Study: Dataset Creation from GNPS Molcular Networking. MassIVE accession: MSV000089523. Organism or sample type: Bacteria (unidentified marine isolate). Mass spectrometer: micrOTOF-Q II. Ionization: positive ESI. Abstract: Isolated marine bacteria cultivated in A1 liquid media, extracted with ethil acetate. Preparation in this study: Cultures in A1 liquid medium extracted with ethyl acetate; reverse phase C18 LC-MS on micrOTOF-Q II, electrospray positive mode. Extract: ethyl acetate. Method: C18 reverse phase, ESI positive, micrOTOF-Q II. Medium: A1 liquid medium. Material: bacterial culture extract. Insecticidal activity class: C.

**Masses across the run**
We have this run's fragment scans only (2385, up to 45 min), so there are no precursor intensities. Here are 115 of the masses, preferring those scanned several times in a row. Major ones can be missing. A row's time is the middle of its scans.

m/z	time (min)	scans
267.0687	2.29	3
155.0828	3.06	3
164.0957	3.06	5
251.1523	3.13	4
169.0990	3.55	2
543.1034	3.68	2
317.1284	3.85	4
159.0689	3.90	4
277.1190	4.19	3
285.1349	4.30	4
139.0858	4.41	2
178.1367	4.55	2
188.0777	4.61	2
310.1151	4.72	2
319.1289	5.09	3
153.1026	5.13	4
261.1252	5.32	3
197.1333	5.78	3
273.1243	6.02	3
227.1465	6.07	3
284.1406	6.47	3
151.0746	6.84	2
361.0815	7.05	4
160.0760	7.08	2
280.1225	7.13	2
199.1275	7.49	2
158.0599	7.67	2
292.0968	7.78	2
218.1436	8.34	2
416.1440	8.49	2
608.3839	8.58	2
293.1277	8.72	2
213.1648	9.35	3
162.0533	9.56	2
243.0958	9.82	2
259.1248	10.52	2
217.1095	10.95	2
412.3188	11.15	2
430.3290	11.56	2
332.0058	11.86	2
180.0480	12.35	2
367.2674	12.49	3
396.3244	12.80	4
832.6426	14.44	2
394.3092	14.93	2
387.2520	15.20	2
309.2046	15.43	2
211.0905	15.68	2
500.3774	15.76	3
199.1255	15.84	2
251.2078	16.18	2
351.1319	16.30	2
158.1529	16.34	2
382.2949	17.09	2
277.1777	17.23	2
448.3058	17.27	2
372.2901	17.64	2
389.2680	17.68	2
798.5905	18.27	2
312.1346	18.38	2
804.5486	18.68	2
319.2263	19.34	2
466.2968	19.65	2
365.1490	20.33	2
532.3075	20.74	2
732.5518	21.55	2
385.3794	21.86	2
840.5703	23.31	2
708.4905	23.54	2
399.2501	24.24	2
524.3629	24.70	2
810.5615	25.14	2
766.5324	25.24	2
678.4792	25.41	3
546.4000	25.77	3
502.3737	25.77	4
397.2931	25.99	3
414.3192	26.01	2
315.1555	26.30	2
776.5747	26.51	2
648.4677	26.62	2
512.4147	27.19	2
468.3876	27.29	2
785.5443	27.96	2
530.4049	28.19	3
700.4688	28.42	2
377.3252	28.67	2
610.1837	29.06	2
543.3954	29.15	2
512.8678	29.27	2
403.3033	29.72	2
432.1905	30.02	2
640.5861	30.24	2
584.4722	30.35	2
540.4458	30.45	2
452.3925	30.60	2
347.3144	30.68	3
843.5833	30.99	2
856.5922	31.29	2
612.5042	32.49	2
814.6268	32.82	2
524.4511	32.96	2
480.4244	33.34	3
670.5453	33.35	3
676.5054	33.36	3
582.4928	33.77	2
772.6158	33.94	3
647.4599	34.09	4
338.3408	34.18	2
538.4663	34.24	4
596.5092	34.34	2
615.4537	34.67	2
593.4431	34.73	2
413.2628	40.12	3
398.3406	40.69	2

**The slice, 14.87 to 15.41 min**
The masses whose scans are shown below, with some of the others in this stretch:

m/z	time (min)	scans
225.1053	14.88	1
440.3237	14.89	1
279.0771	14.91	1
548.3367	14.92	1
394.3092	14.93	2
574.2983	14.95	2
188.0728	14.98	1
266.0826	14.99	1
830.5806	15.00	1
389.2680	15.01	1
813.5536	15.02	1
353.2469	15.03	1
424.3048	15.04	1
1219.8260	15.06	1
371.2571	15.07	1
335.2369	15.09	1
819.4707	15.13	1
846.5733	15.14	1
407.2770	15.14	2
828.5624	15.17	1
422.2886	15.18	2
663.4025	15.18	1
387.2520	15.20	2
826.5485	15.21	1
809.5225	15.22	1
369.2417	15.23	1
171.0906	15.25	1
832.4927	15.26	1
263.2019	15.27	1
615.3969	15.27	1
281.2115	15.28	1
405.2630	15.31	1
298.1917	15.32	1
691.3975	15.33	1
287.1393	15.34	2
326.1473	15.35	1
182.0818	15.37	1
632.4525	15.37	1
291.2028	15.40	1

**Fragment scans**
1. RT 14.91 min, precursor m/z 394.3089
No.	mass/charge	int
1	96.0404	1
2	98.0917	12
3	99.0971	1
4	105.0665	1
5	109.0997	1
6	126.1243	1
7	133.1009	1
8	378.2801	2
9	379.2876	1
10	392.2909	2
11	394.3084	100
Likely formula C27H39NO ([M+H]+, ion C27H40NO+).

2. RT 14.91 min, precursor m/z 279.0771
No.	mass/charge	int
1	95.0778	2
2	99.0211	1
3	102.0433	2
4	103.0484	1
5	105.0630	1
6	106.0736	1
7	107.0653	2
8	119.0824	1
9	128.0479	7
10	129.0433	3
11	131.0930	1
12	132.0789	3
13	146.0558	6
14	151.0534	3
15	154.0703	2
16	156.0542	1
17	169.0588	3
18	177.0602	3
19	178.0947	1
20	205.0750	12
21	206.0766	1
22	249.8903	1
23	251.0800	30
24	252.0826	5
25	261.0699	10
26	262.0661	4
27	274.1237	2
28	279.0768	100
Tentative composition C16H11N2O3+.
Annotated peaks: 279.0768 precursor | 251.0800 C15H11N2O2+ (loss of CO) | 205.0750 C14H9N2+ (loss of C2H2O3) | 151.0534 C12H7+ (loss of C4H4N2O3) | 129.0433 C8H5N2+ (loss of C8H6O3) | 128.0479 C9H6N+ (loss of C7H5NO3)

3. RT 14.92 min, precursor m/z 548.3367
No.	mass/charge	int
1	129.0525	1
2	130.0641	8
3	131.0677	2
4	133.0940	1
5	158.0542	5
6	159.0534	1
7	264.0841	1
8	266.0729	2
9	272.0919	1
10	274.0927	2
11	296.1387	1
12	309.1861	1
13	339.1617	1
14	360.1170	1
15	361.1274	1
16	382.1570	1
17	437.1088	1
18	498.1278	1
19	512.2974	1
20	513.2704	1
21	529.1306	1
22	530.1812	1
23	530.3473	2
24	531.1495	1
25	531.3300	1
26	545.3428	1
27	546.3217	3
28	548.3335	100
Small ions: 130.0641 C9H8N+. Often a marker: 130.0641 (indole methylene); isomers are possible. Formula: undetermined. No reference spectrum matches.

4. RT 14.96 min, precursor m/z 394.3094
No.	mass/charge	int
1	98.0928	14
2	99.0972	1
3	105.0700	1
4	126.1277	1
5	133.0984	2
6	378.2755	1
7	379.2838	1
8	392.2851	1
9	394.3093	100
Composition C27H40NO+; not identified further.

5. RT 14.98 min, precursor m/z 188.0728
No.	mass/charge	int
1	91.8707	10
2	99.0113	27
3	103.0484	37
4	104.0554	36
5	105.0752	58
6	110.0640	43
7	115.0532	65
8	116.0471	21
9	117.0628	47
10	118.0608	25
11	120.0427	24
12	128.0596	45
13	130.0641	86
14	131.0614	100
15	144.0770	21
Formula: undetermined. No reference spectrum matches.

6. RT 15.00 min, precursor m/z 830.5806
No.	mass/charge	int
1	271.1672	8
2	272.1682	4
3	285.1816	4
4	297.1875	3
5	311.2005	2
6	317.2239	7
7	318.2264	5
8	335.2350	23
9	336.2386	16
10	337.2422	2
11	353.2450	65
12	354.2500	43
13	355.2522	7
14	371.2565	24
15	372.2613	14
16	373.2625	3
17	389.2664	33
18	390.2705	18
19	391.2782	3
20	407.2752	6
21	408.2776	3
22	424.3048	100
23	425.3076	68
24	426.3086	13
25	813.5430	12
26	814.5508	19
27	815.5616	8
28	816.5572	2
[2M+NH4]+ of C24H38O5; a weak lead is 3-alpha-7-beta-12-keto, CC(CCC(=O)O)C1CCC2C3C(O)CC4CC(O)CCC4(C)C3CC(=O)C12C or something close to it. Another ion of the same compound would help confirm this.
Annotated peaks: 814.5508 C48H78O10+• | 813.5430 C48H77O10+ (loss of NH3) | 425.3076 C21H45O8+ | 424.3048 C24H42NO5+ | 407.2752 C24H39O5+ | 389.2664 C24H37O4+ | 372.2613 C24H36O3+• | 371.2565 C24H35O3+ | 353.2450 C24H33O2+ | 336.2386 C16H34NO6+ | 335.2350 C24H31O+ | 318.2264 C16H32NO5+ | 317.2239 C24H29+ | 271.1672 C18H23O2+

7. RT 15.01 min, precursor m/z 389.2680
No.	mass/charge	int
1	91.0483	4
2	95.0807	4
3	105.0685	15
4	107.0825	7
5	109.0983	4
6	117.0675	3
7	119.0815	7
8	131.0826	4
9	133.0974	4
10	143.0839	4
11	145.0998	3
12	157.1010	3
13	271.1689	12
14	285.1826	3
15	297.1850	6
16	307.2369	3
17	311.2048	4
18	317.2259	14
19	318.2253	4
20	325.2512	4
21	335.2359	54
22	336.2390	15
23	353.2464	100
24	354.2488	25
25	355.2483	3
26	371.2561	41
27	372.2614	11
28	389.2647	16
Elutes with scan 6, and the two masses fit one molecule, C24H38O5, as [2M+NH4]+ there and [M+H-H2O]+ here. So this ion is probably C24H37O4+.
Annotated peaks: 389.2647 precursor | 371.2561 C24H35O3+ (loss of H2O) | 353.2464 C24H33O2+ (loss of 2 H2O) | 335.2359 C24H31O+ (loss of 3 H2O) | 317.2259 C24H29+ | 271.1689 C18H23O2+ (loss of C6H14O2) | 143.0839 C11H11+ | 105.0685 C8H9+

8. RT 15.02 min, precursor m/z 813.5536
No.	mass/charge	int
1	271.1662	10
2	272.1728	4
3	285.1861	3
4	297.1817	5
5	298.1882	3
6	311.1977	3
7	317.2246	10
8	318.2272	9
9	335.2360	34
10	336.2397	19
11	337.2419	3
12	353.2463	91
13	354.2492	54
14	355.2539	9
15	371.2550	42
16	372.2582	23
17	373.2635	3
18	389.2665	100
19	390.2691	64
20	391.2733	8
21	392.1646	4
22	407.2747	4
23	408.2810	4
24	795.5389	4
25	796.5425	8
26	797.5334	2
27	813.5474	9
Elutes with scan 6, and together they fit one molecule, C24H38O5, as [2M+NH4]+ there and [2M+H]+ here. That would make the ion C48H77O10+.
Annotated peaks: 813.5474 precursor | 389.2665 C24H37O4+ | 371.2550 C24H35O3+ | 353.2463 C24H33O2+ | 335.2360 C24H31O+ | 317.2246 C24H29+ | 297.1817 C20H25O2+ | 271.1662 C18H23O2+

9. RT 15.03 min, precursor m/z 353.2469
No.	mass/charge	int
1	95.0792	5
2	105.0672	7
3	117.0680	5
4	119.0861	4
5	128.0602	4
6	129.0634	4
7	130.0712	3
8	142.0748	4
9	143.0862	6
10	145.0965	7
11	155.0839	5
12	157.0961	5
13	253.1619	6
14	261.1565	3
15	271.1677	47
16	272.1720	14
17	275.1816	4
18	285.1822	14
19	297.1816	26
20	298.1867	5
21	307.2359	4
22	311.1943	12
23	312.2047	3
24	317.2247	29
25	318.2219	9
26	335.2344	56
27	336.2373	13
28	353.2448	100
Composition C24H33O2+; not identified further. May be an in-source fragment.
Annotated peaks: 353.2448 precursor | 335.2344 C24H31O+ (loss of H2O) | 317.2247 C24H29+ (loss of 2 H2O) | 297.1816 C20H25O2+ (loss of C4H8) | 285.1822 C19H25O2+ (loss of C5H8) | 271.1677 C18H23O2+ (loss of C6H10) | 155.0839 C12H11+ (loss of C12H22O2) | 119.0861 C9H11+

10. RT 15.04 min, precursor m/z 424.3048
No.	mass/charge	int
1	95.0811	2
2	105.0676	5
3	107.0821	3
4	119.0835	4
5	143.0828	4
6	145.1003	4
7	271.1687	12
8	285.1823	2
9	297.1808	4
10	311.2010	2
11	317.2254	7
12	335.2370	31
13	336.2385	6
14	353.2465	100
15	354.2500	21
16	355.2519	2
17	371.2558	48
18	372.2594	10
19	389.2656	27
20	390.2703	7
Appears at about the same time as scan 6, and together they fit one molecule, C24H38O5, as [2M+NH4]+ there and [M+NH4]+ here. Going by this scan only: [M+NH4]+ of C24H38O5; probably 7-Ketodeoxycholic acid, CC(CCC(=O)O)C1CCC2C3C(=O)CC4CC(O)CCC4(C)C3CC(O)C12C or a near isomer. Class: Steroids and steroid derivatives.
Annotated peaks: 389.2656 C24H37O4+ (loss of H2O + NH3) | 371.2558 C24H35O3+ (loss of 2 H2O + NH3) | 353.2465 C24H33O2+ | 335.2370 C24H31O+ | 145.1003 C11H13+
Structure candidates for C24H38O5 [M+NH4]+, most likely first: 7-Ketodeoxycholic acid, CC(CCC(=O)O)C1CCC2C3C(=O)CC4CC(O)CCC4(C)C3CC(O)C12C: 0.47 | not listed: 0.53

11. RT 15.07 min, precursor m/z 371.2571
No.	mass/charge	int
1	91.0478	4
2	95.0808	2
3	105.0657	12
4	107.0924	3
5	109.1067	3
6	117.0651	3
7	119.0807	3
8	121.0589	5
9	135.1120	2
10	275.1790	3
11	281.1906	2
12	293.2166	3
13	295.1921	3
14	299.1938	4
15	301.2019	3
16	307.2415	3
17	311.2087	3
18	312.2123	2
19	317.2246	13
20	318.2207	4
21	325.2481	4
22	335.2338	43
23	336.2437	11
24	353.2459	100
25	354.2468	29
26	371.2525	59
Losses from the precursor: H2O to 353.2459, 2 H2O to 335.2338, 3 H2O to 317.2246. Formula candidates: C24H35O3+, score 0.93. Assuming C24H35O3+: assigned product ions: 353.2459 C24H33O2+, 335.2338 C24H31O+, 317.2246 C24H29+. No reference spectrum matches.

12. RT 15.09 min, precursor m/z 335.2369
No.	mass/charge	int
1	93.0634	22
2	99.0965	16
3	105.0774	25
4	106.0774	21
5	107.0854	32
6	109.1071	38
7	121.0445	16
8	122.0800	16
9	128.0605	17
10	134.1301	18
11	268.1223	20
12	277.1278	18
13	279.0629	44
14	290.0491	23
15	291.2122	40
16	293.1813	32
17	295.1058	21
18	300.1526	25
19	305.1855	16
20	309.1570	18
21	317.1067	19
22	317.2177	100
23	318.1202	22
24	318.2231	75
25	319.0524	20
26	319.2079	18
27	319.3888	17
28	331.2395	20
Small ions: 122.0800 C4H12NO3+, 107.0854 C8H11+. Formula: undetermined. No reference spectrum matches.

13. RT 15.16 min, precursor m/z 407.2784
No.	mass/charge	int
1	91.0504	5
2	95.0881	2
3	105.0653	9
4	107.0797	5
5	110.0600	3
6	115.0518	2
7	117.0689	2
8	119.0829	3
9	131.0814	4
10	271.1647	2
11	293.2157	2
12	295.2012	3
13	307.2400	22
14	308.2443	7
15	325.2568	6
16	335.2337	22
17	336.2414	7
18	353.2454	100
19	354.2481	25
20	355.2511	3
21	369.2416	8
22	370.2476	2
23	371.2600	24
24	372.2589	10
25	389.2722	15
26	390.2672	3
Likely formula C24H38O5 ([M+H]+, ion C24H39O5+). This scan alone may not settle the call.
Annotated peaks: 353.2454 C24H33O2+ (loss of 3 H2O) | 335.2337 C24H31O+ | 307.2400 C23H31+
Structure candidates for C24H38O5 [M+H]+, most likely first: 7-Ketodeoxycholic acid, CC(CCC(=O)O)C1CCC2C3C(=O)CC4CC(O)CCC4(C)C3CC(O)C12C: 0.05 | 3-Dehydrocholic acid, CC(CCC(=O)O)C1CCC2C3C(O)CC4CC(=O)CCC4(C)C3CC(O)C12C: 0.03 | 3beta,7alpha,12alpha-Trihydroxychol-5-en-24-oic Acid, CC(CCC(=O)O)C1CCC2C3C(O)C=C4CC(O)CCC4(C)C3CC(O)C12C: 0.03 | not listed: 0.89

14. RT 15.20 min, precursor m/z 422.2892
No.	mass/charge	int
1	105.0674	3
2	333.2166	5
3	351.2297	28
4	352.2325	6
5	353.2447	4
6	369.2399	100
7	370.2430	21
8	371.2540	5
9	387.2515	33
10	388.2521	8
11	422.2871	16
Likely formula C24H36O5 ([M+NH4]+, ion C24H40NO5+). Class: Steroids and steroid derivatives.
Annotated peaks: 422.2871 precursor | 387.2515 C24H35O4+ (loss of H2O + NH3) | 369.2399 C24H33O3+ (loss of 2 H2O + NH3) | 351.2297 C24H31O2+
Structure candidates for C24H36O5 [M+NH4]+, most likely first: 3a-7,12-diketo-cholanic-acid, CC(CCC(=O)O)C1CCC2C3C(=O)CC4CC(O)CCC4(C)C3CC(=O)C12C: 0.15 | 3alpha,12alpha-Dihydroxy-6-oxo-5beta-chol-7-en-24-oic Acid, CC(CCC(=O)O)C1CCC2C3=CC(=O)C4CC(O)CCC4(C)C3CC(O)C21C: 0.06 | 6,7-diketolithocholic acid, CC(CCC(=O)O)C1CCC2C3C(=O)C(=O)C4CC(O)CCC4(C)C3CCC12C: 0.05 | not listed: 0.74

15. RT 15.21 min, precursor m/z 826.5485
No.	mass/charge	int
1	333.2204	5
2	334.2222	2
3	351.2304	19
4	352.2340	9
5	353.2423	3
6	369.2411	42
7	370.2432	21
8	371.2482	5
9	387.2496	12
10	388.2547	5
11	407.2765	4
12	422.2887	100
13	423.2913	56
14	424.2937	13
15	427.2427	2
Comes out with scan 14, and together they fit one molecule, C24H36O5, as [M+NH4]+ there and [2M+NH4]+ here. The ion is then C48H76NO10+.
Annotated peaks: 423.2913 C21H43O8+ | 422.2887 C24H40NO5+ | 387.2496 C24H35O4+ | 369.2411 C24H33O3+ | 351.2304 C24H31O2+ | 333.2204 C24H29O+

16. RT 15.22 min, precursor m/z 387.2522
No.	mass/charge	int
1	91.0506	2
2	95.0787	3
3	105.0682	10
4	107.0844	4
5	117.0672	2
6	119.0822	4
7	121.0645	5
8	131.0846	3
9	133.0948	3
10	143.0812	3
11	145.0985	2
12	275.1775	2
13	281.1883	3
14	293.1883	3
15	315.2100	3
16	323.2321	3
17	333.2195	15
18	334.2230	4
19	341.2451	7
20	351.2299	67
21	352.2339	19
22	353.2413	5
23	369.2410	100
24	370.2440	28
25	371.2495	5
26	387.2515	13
Elutes with scan 14, and the two masses fit one molecule, C24H36O5, as [M+NH4]+ there and [M+H-H2O]+ here. So this ion is probably C24H35O4+.
Annotated peaks: 387.2515 precursor | 369.2410 C24H33O3+ (loss of H2O) | 351.2299 C24H31O2+ (loss of 2 H2O) | 341.2451 C23H33O2+ (loss of CH2O2) | 333.2195 C24H29O+ (loss of 3 H2O) | 121.0645 C8H9O+ | 107.0844 C8H11+ | 105.0682 C8H9+

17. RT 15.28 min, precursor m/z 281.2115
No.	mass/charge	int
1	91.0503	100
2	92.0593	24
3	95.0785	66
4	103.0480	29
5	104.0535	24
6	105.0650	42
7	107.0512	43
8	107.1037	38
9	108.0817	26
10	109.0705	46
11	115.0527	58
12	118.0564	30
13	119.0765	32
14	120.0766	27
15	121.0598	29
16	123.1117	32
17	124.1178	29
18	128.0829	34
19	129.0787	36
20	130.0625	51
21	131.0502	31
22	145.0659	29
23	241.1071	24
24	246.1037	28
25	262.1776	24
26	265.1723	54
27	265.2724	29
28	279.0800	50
Tentative composition C17H29O3+. Much of the strong signal is not assigned to this ion.

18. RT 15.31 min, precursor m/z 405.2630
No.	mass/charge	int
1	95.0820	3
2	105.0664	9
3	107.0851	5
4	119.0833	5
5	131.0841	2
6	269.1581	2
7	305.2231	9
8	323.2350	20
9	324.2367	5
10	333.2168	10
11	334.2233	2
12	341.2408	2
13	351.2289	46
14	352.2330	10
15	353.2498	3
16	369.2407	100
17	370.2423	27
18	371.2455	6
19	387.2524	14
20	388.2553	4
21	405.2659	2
3a-7,12-diketo-cholanic-acid, C24H36O5, [M+H]+, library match (level 2). SMILES CC(CCC(=O)O)C1CCC2C3C(=O)CC4CC(O)CCC4(C)C3CC(=O)C12C Ambiguous: CC(CCC(=O)O)C1CCC2C3C(=O)C(=O)C4CC(O)CCC4(C)C3CCC12C fits too.
Annotated peaks: 405.2659 precursor | 387.2524 C24H35O4+ (loss of H2O) | 369.2407 C24H33O3+ (loss of 2 H2O) | 351.2289 C24H31O2+ (loss of 3 H2O) | 323.2350 C23H31O+ | 305.2231 C23H29+

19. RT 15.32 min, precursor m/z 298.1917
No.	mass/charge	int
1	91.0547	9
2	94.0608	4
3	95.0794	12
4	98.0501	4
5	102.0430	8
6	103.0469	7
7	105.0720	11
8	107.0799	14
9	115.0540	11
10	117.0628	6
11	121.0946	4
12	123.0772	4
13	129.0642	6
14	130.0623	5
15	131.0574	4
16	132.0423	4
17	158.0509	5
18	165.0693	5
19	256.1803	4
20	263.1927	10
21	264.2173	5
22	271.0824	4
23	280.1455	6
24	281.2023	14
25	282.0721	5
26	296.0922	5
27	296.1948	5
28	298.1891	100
Losses from the precursor: C2H2O to 256.1803. Small ions: 115.0540 C9H7+, 91.0547 C7H7+. Often a marker: 91.0547 (benzyl or tropylium); isomers are possible. Formula: undetermined. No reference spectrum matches.

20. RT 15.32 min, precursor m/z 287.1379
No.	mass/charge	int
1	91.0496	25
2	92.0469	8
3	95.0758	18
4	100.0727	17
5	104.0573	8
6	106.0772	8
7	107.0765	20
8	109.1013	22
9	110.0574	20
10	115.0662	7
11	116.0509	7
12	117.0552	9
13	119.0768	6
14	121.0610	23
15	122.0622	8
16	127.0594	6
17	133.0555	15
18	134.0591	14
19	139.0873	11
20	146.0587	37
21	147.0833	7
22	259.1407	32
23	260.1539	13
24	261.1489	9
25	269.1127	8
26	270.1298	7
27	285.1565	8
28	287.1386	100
Losses from the precursor: CO to 259.1407. Small ions: 109.1013 C8H13+. Formula: undetermined. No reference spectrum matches.

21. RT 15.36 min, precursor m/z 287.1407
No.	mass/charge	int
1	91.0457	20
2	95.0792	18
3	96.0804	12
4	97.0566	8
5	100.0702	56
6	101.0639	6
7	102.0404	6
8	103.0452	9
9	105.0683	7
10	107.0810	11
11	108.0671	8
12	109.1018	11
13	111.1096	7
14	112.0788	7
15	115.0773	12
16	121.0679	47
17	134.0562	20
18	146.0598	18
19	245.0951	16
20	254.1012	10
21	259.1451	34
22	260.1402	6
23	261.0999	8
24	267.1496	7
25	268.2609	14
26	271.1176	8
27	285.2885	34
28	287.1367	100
Losses from the precursor: CO to 259.1451. Small ions: 109.1018 C8H13+, 96.0804 C6H10N+. Formula: undetermined. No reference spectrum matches.

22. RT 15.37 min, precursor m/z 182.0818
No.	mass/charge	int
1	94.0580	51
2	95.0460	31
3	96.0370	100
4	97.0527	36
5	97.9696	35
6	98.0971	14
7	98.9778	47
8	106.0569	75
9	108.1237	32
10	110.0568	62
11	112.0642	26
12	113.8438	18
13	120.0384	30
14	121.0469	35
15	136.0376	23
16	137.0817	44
Tentative composition C9H12NO3+. Much of the strong signal is not assigned to this ion.

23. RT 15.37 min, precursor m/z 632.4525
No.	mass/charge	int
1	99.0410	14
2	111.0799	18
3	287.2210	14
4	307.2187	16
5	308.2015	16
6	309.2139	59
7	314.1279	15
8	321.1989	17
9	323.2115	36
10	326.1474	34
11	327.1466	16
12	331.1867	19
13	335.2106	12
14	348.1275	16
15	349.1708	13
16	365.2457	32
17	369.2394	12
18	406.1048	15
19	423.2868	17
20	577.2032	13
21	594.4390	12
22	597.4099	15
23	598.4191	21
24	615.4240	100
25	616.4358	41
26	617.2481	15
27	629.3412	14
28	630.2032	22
Losses from the precursor: NH3 to 615.4240, H2O + NH3 to 597.4099. Formula: undetermined. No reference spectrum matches.

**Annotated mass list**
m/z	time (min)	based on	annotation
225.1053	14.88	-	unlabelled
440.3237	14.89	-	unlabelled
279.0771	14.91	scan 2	tentatively C16H11N2O3+
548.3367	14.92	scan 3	unlabelled
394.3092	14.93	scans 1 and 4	probably C27H39NO [M+H]+
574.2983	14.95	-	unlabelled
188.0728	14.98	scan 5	unlabelled
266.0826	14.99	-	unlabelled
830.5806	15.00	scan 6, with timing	tentatively 3-alpha-7-beta-12-keto or an isomer, C24H38O5 [2M+NH4]+, though it may just be [2M+NH4]+ of the molecule that gives 424.3048 (likely 7-Ketodeoxycholic acid or an isomer)
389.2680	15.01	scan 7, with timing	probably [M+H-H2O]+ of the molecule that gives 424.3048 (likely 7-Ketodeoxycholic acid or an isomer)
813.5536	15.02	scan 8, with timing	probably [2M+H]+ of the molecule that gives 424.3048 (likely 7-Ketodeoxycholic acid or an isomer)
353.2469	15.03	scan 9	probably C24H33O2+
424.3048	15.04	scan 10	likely 7-Ketodeoxycholic acid or an isomer, C24H38O5 [M+NH4]+
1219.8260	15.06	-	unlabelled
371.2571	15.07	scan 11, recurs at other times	unlabelled (perhaps background, or a peak's tail)
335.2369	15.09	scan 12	unlabelled
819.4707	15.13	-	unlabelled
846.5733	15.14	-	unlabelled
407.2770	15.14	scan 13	probably C24H38O5 [M+H]+
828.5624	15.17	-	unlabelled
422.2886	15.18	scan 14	probably C24H36O5 [M+NH4]+
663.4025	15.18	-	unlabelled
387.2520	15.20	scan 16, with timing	probably [M+H-H2O]+ of the molecule that gives 422.2886 (C24H36O5)
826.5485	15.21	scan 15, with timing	probably [2M+NH4]+ of the molecule that gives 422.2886 (C24H36O5)
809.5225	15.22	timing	probably [2M+H]+ of the molecule that gives 422.2886 (C24H36O5)
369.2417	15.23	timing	probably [M+H-2H2O]+ of the molecule that gives 405.2630 (putatively 3a-7,12-diketo-cholanic-acid or an isomer)
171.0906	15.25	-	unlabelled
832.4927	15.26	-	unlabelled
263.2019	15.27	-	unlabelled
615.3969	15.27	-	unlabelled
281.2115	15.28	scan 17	tentatively C17H29O3+ (the spectrum may be mixed)
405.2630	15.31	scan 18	putatively 3a-7,12-diketo-cholanic-acid or an isomer, C24H36O5 [M+H]+
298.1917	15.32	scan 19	unlabelled
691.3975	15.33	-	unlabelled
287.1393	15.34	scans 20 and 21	unlabelled
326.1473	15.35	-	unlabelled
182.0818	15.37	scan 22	tentatively C9H12NO3+ (the spectrum may be mixed)
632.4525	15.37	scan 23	unlabelled
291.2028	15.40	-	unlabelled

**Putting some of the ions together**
- At 15.04 min, 3 masses probably come from one molecule, likely 7-Ketodeoxycholic acid or an isomer (C24H38O5): 424.3048 [M+NH4]+, 389.2680 [M+H-H2O]+ and 813.5536 [2M+H]+.
- At 15.18 min, 4 masses probably come from one molecule, C24H36O5: 422.2886 [M+NH4]+, 387.2520 [M+H-H2O]+, 809.5225 [2M+H]+ and 826.5485 [2M+NH4]+.
- At 15.31 min, 2 masses probably come from one molecule, putatively 3a-7,12-diketo-cholanic-acid or an isomer (C24H36O5): 405.2630 [M+H]+ and 369.2417 [M+H-2H2O]+.